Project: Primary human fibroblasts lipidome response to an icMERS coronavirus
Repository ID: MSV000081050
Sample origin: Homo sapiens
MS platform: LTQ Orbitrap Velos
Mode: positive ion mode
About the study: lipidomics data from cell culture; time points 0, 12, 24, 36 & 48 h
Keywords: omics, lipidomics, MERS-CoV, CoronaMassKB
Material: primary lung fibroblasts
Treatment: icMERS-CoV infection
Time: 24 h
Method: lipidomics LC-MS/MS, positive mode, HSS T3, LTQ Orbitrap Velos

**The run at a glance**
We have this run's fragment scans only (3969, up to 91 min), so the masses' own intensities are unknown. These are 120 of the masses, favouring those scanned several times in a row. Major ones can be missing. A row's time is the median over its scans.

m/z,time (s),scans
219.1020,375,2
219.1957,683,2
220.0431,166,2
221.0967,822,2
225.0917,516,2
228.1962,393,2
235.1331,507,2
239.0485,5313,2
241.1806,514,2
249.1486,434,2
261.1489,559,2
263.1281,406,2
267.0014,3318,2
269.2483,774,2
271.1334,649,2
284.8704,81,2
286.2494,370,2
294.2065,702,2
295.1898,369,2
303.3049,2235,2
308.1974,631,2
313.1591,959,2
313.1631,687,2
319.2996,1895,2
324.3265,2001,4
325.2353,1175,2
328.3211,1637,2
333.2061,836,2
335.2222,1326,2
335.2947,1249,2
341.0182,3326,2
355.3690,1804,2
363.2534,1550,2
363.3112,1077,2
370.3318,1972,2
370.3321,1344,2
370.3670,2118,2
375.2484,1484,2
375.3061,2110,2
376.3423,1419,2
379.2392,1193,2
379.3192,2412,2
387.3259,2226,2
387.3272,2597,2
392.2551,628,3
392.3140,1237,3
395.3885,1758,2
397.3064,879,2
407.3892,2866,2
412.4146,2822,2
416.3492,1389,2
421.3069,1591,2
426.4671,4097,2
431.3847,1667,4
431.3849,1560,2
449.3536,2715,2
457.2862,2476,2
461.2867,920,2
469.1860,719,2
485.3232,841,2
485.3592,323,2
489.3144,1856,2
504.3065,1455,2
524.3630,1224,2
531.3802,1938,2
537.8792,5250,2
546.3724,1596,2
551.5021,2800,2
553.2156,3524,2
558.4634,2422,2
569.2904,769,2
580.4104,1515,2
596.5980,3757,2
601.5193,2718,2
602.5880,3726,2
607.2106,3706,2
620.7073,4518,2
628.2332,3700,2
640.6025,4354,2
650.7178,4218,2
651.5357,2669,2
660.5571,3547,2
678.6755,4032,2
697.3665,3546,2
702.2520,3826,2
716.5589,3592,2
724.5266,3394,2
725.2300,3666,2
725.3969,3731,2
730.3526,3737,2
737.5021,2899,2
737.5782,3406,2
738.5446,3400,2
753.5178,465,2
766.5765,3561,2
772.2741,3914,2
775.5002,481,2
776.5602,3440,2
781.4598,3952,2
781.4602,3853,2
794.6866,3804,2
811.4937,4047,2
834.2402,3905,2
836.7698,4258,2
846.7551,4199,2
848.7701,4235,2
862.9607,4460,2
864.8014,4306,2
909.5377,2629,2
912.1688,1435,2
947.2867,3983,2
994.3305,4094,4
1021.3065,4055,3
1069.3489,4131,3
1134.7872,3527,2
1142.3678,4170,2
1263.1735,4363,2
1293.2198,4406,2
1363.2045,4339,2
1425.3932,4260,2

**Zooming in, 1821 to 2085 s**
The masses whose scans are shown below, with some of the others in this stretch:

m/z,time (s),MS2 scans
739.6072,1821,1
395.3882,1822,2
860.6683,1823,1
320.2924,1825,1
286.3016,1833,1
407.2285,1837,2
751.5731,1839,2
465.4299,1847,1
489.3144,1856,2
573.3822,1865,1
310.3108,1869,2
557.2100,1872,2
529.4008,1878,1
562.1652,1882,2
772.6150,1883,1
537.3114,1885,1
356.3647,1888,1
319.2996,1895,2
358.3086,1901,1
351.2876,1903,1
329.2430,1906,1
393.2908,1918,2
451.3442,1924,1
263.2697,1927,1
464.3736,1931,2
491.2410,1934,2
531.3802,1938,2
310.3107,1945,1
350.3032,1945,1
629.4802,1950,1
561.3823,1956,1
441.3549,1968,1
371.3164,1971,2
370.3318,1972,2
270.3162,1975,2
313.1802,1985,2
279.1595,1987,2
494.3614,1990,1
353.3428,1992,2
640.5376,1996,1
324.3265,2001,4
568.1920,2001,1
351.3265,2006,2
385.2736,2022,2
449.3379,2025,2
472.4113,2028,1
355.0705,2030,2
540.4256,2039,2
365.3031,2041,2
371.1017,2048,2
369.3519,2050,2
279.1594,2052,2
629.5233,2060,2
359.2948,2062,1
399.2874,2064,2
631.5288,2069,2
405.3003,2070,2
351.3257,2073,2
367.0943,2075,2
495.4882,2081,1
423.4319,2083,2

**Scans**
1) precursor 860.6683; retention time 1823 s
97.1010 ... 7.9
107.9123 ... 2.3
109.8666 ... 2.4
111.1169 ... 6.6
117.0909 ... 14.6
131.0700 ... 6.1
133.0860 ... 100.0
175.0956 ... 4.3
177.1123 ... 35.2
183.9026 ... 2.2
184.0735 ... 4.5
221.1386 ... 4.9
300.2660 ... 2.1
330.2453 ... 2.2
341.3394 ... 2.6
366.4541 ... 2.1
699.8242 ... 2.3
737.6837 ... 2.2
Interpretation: C44H94NO14+; most likely C44H90O14 as [M+NH4]+. No structure assigned. Estimated probability 0.92. Class: Organooxygen compounds.
Candidates for C44H90O14 [M+NH4]+, with the chance of each:
- CCCCCCCCCCCCCCCCCCOCCOCCOCCOCCOCCOCCOCCOCCOCCOCCOCCOCCOCCO 0.53
- none of these 0.47
Peak formulas, by exact mass:
- m/z 221.1386 C10H21O5+
- m/z 177.1123 C8H17O4+
- m/z 133.0860 C6H13O3+
- m/z 131.0700 C6H11O3+
- m/z 117.0909 C6H13O2+
- m/z 111.1169 C8H15+
- m/z 97.1010 C7H13+

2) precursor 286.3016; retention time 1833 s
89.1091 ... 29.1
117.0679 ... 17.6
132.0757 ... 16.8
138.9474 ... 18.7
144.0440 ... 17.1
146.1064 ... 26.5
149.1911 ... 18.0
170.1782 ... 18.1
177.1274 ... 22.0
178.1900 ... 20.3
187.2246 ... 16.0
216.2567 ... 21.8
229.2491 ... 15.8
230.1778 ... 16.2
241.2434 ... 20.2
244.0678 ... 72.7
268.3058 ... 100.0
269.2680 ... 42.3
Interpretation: Neutral losses: C2H7N to 241.2434.

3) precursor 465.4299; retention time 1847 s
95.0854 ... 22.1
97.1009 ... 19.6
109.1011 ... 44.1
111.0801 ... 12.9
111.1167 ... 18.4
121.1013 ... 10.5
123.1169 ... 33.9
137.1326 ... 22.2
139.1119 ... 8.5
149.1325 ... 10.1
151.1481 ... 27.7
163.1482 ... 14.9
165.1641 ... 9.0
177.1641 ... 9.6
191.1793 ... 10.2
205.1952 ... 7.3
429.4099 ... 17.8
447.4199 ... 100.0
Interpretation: C30H57O3+; most likely C30H56O3 as [M+H]+. No structure assigned. Estimated probability 0.75.
Peak formulas, by exact mass:
- m/z 447.4199 C30H55O2+ (H2O lost)
- m/z 429.4099 C30H53O+ (2 H2O lost)
- m/z 205.1952 C15H25+
- m/z 191.1793 C14H23+
- m/z 177.1641 C13H21+
- m/z 165.1641 C12H21+
- m/z 163.1482 C12H19+
- m/z 151.1481 C11H19+
- m/z 149.1325 C11H17+
- m/z 139.1119 C9H15O+
- m/z 137.1326 C10H17+
- m/z 123.1169 C9H15+
- m/z 121.1013 C9H13+
- m/z 111.1167 C8H15+
- m/z 111.0801 C7H11O+
- m/z 109.1011 C8H13+
- m/z 97.1009 C7H13+
- m/z 95.0854 C7H11+

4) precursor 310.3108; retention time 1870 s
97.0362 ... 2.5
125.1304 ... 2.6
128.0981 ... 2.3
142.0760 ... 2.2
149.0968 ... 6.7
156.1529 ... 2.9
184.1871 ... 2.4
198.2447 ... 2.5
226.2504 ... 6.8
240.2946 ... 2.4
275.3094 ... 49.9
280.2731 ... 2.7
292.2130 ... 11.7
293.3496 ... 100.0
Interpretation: Ion formula probably C20H40NO+. Some main peaks are unassigned, so the spectrum may be mixed.

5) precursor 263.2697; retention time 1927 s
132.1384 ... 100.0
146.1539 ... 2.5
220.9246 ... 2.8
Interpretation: The ion is C14H35N2O2+. Estimated probability 0.96.
Peak formulas, by exact mass:
- m/z 132.1384 C7H18NO+

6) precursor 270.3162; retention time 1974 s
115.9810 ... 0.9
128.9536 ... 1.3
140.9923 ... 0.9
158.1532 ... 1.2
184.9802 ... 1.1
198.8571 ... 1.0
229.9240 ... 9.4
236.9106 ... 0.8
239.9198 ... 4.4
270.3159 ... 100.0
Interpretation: Ion formula probably C18H40N+. A better scan would help confirm this.

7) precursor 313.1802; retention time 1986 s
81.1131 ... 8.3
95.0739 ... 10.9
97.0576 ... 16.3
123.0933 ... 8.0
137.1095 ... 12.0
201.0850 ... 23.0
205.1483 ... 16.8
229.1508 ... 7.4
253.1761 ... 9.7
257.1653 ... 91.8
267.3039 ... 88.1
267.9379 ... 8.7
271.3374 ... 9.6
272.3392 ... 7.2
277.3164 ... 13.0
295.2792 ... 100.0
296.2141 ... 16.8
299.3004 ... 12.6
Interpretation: The ion is C20H25O3+. A better scan would help confirm this. Some main peaks are unassigned, so the spectrum may be mixed.

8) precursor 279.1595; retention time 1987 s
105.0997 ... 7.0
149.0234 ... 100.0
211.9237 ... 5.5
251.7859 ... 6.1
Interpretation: C16H23O4+; most likely C16H22O4 as [M+H]+. No structure assigned. Estimated probability 0.83. Class: Benzene and substituted derivatives.
Peak formulas, by exact mass:
- m/z 149.0234 C8H5O3+

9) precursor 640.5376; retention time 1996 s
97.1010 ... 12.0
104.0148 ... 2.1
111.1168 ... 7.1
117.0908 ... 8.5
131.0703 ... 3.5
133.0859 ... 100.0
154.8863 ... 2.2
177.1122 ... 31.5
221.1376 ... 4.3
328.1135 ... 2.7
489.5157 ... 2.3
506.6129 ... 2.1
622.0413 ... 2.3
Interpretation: C34H74NO9+; most likely C34H70O9 as [M+NH4]+. No structure assigned. Estimated probability 0.96. Class: Organooxygen compounds.
Candidates for C34H70O9 [M+NH4]+, with the chance of each:
- CCCCCCCCCCCCCCCCCCOCCOCCOCCOCCOCCOCCOCCOCCO 0.52
- none of these 0.48
Peak formulas, by exact mass:
- m/z 117.0908 C6H13O2+
- m/z 111.1168 C8H15+
- m/z 97.1010 C7H13+

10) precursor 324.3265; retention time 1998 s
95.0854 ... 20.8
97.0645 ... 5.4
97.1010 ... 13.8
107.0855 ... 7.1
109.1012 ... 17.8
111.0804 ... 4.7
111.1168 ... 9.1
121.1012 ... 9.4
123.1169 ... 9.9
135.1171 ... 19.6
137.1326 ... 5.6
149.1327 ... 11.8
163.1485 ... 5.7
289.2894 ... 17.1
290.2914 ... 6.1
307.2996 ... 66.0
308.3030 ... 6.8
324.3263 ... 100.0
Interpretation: Ion formula probably C21H42NO+. Estimated probability 0.83.
Peak formulas, by exact mass:
- m/z 324.3263 precursor
- m/z 307.2996 C21H39O+ (NH3 lost)
- m/z 289.2894 C21H37+ (H2O + NH3 lost)
- m/z 163.1485 C12H19+
- m/z 149.1327 C11H17+
- m/z 137.1326 C10H17+
- m/z 135.1171 C10H15+
- m/z 123.1169 C9H15+
- m/z 121.1012 C9H13+
- m/z 111.1168 C8H15+
- m/z 111.0804 C7H11O+
- m/z 109.1012 C8H13+
- m/z 107.0855 C8H11+
- m/z 97.1010 C7H13+
- m/z 97.0645 C6H9O+
- m/z 95.0854 C7H11+

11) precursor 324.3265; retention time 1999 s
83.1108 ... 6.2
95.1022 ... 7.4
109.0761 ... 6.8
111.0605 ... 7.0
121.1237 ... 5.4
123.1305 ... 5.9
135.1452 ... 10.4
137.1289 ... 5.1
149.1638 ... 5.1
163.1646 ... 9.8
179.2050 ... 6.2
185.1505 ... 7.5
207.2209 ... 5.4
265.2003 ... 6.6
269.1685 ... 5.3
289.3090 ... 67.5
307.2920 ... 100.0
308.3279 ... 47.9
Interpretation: The ion is C21H42NO+. A better scan would help confirm this. Some main peaks are unassigned, so the spectrum may be mixed.

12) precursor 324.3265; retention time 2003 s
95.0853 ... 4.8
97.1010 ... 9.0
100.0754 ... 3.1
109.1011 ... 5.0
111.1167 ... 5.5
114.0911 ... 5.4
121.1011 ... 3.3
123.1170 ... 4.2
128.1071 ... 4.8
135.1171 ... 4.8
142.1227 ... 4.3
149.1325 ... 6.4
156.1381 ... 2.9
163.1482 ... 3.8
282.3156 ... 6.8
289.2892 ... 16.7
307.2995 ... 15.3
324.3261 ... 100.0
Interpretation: A weak lead: FA 21:1 amide, C21H41NO, [M+H]+. Estimated probability 0.54.
Peak formulas, by exact mass:
- m/z 324.3261 precursor
- m/z 307.2995 C21H39O+ (NH3 lost)
- m/z 289.2892 C21H37+ (H2O + NH3 lost)
- m/z 282.3156 C19H40N+ (C2H2O lost)
- m/z 163.1482 C12H19+
- m/z 156.1381 C9H18NO+
- m/z 149.1325 C11H17+
- m/z 142.1227 C8H16NO+
- m/z 135.1171 C10H15+
- m/z 128.1071 C7H14NO+
- m/z 123.1170 C9H15+
- m/z 121.1011 C9H13+
- m/z 114.0911 C6H12NO+
- m/z 111.1167 C8H15+
- m/z 109.1011 C8H13+
- m/z 100.0754 C5H10NO+
- m/z 97.1010 C7H13+
- m/z 95.0853 C7H11+

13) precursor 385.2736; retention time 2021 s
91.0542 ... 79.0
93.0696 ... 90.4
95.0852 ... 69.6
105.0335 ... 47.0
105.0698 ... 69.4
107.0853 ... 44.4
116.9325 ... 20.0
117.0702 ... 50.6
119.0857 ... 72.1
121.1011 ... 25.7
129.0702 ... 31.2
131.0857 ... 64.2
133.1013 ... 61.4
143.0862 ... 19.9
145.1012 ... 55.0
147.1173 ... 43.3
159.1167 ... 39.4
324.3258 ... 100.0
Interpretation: Ion formula probably C25H37O3+. Estimated probability 0.77.
Peak formulas, by exact mass:
- m/z 159.1167 C12H15+
- m/z 147.1173 C11H15+
- m/z 145.1012 C11H13+
- m/z 143.0862 C11H11+
- m/z 133.1013 C10H13+
- m/z 131.0857 C10H11+
- m/z 129.0702 C10H9+
- m/z 121.1011 C9H13+
- m/z 119.0857 C9H11+
- m/z 117.0702 C9H9+
- m/z 107.0853 C8H11+
- m/z 105.0698 C8H9+
- m/z 105.0335 C7H5O+
- m/z 95.0852 C7H11+
- m/z 93.0696 C7H9+
- m/z 91.0542 C7H7+

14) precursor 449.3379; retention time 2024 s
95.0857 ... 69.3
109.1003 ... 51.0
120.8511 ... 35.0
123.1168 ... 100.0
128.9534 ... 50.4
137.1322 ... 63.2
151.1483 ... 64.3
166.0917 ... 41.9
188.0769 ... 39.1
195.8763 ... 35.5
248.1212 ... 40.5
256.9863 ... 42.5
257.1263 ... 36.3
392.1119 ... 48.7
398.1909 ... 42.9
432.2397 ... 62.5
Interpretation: Ion formula probably C26H45N2O4+.

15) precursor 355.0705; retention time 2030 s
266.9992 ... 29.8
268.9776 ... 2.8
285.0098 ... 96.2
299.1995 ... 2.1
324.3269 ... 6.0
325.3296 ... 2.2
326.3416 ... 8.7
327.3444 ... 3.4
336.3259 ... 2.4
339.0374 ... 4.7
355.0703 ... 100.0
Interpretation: Likely siloxane background ion. Estimated probability 0.95.

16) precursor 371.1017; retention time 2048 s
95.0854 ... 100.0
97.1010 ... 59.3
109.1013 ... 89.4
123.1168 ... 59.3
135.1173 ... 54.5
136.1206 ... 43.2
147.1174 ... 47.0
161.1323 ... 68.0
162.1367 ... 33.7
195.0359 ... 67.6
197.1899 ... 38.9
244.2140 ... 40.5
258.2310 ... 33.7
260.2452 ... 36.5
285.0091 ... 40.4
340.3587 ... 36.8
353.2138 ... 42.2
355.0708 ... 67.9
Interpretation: Small ions: 161.1323 C12H17+, 147.1174 C11H15+, 135.1173 C10H15+, 123.1168 C9H15+, 109.1013 C8H13+, 97.1010 C7H13+, 95.0854 C7H11+.

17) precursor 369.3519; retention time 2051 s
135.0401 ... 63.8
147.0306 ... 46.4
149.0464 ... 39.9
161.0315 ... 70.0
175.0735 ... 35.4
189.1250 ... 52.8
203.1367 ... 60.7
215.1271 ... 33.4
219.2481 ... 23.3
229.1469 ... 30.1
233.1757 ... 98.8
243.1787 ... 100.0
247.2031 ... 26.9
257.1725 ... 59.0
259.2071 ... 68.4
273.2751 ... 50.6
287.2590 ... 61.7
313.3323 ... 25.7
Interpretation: The ion is C27H45+. A better scan would help confirm this. Some main peaks are unassigned, so the spectrum may be mixed.

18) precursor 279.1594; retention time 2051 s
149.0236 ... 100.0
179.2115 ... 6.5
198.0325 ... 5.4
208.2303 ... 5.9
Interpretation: C16H23O4+; most likely C16H22O4 as [M+H]+. No structure assigned. Estimated probability 0.82. Class: Benzene and substituted derivatives.
Peak formulas, by exact mass:
- m/z 149.0236 C8H5O3+

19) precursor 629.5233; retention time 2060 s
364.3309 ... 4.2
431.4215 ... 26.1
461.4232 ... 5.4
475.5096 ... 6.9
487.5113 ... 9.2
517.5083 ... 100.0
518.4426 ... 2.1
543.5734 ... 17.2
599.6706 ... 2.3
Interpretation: Likely inorganic or metal-containing ion. Estimated probability 0.65.

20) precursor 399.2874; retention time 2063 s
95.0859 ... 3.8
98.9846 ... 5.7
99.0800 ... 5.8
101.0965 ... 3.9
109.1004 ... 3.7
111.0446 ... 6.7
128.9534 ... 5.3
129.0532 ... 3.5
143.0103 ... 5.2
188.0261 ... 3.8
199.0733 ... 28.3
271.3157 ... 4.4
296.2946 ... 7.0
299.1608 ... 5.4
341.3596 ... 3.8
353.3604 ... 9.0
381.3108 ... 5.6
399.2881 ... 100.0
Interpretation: Small ions: 111.0446 C6H7O2+, 101.0965 C6H13O+, 95.0859 C7H11+.

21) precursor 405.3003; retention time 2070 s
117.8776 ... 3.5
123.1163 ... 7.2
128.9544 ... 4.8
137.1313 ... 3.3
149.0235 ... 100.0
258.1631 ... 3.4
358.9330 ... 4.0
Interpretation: C25H41O4+; most likely C25H40O4 as [M+H]+. No structure assigned. Estimated probability 0.74. Class: Benzene and substituted derivatives.
Peak formulas, by exact mass:
- m/z 149.0235 C8H5O3+
- m/z 123.1163 C9H15+

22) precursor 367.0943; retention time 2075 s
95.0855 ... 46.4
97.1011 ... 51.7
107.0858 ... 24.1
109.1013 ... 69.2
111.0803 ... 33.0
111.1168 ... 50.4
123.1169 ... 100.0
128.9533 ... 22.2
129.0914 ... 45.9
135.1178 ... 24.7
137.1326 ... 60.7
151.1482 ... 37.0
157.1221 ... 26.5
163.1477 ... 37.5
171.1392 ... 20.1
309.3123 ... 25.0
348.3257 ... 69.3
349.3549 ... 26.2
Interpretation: Small ions: 163.1477 C12H19+, 151.1482 C11H19+, 137.1326 C10H17+, 135.1178 C10H15+, 129.0914 C7H13O2+, 123.1169 C9H15+, 111.1168 C8H15+, 109.1013 C8H13+, 107.0858 C8H11+, 97.1011 C7H13+, 95.0855 C7H11+.

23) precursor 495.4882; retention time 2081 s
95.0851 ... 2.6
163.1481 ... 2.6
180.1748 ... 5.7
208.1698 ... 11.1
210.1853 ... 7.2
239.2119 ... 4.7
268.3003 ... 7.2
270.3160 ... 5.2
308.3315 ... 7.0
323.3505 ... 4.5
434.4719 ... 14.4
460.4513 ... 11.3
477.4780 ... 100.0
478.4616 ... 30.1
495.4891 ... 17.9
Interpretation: C31H63N2O2+; most likely C31H62N2O2 as [M+H]+. No structure assigned. Estimated probability 0.92.
Peak formulas, by exact mass:
- m/z 495.4891 precursor
- m/z 478.4616 C31H60NO2+ (NH3 lost)
- m/z 477.4780 C31H61N2O+ (H2O lost)
- m/z 460.4513 C31H58NO+ (H2O + NH3 lost)
- m/z 434.4719 C30H60N+ (CH3NO2 lost)
- m/z 308.3315 C21H42N+
- m/z 270.3160 C18H40N+
- m/z 268.3003 C18H38N+
- m/z 239.2119 C14H27N2O+
- m/z 210.1853 C13H24NO+
- m/z 208.1698 C13H22NO+
- m/z 180.1748 C12H22N+

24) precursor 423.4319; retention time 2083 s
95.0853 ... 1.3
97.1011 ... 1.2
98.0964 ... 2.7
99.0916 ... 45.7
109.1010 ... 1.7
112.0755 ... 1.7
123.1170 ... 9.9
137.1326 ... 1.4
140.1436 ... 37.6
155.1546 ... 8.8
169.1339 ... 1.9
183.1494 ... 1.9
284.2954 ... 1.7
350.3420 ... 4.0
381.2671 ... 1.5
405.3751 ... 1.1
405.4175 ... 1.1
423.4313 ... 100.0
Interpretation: [M+H]+ of C27H54N2O; a weak lead is N-(2,2,6,6-tetramethylpiperidin-4-yl)octadecanamide, CCCCCCCCCCCCCCCCCC(=O)NC1CC(C)(C)NC(C)(C)C1 or something close to it. Estimated probability 0.65.
Peak formulas, by exact mass:
- m/z 423.4313 precursor
- m/z 350.3420 C23H44NO+ (C4H11N lost)
- m/z 183.1494 C10H19N2O+
- m/z 169.1339 C9H17N2O+
- m/z 155.1546 C9H19N2+
- m/z 140.1436 C9H18N+
- m/z 123.1170 C9H15+
- m/z 99.0916 C5H11N2+
- m/z 98.0964 C6H12N+

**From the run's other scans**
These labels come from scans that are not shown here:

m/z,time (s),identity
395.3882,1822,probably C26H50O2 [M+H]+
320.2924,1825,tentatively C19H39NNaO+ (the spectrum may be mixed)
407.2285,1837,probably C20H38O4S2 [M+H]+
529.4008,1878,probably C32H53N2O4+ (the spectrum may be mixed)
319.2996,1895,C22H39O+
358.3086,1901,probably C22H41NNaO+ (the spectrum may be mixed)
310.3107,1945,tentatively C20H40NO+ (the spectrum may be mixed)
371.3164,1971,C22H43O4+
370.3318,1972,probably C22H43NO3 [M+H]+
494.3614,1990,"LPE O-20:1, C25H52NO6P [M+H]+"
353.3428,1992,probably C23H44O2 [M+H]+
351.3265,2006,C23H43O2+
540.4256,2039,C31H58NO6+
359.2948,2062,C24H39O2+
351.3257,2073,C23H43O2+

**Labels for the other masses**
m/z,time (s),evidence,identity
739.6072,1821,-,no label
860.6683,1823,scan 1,probably C44H90O14 [M+NH4]+
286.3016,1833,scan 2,no label
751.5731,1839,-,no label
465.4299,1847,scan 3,probably C30H56O3 [M+H]+
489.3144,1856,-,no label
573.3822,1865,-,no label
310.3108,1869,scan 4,tentatively C20H40NO+ (the spectrum may be mixed)
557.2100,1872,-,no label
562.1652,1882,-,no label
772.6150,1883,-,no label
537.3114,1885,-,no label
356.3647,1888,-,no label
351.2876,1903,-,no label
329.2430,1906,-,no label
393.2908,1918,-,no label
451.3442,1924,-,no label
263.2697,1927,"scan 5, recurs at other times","C14H35N2O2+ (perhaps background, or a peak's tail)"
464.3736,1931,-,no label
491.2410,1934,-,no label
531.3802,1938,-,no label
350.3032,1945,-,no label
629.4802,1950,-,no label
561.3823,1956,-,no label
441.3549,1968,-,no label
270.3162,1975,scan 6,tentatively C18H40N+
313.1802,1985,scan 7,probably C20H25O3+ (the spectrum may be mixed)
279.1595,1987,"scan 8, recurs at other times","probably C16H22O4 [M+H]+ (perhaps background, or a peak's tail)"
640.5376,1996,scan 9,probably C34H70O9 [M+NH4]+
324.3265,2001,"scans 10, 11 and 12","tentatively FA 21:1 amide, C21H41NO [M+H]+, usually a lab contaminant"
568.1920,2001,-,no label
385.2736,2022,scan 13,tentatively C25H37O3+
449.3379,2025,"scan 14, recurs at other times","tentatively C26H45N2O4+ (perhaps background, or a peak's tail)"
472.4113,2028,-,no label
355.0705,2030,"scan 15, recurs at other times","probably a siloxane background ion (perhaps background, or a peak's tail)"
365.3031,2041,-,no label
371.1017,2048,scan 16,no label
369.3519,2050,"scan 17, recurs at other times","probably C27H45+ (the spectrum may be mixed) (perhaps background, or a peak's tail)"
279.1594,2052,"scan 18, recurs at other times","probably C16H22O4 [M+H]+ (perhaps background, or a peak's tail)"
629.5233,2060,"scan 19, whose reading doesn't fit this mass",no label
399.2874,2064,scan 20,no label
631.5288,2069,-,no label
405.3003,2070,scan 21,probably C25H40O4 [M+H]+
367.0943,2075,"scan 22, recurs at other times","no label (perhaps background, or a peak's tail)"
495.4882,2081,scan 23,probably C31H62N2O2 [M+H]+
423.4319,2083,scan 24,"tentatively N-(2,2,6,6-tetramethylpiperidin-4-yl)octadecanamide or an isomer, C27H54N2O [M+H]+, usually a lab contaminant"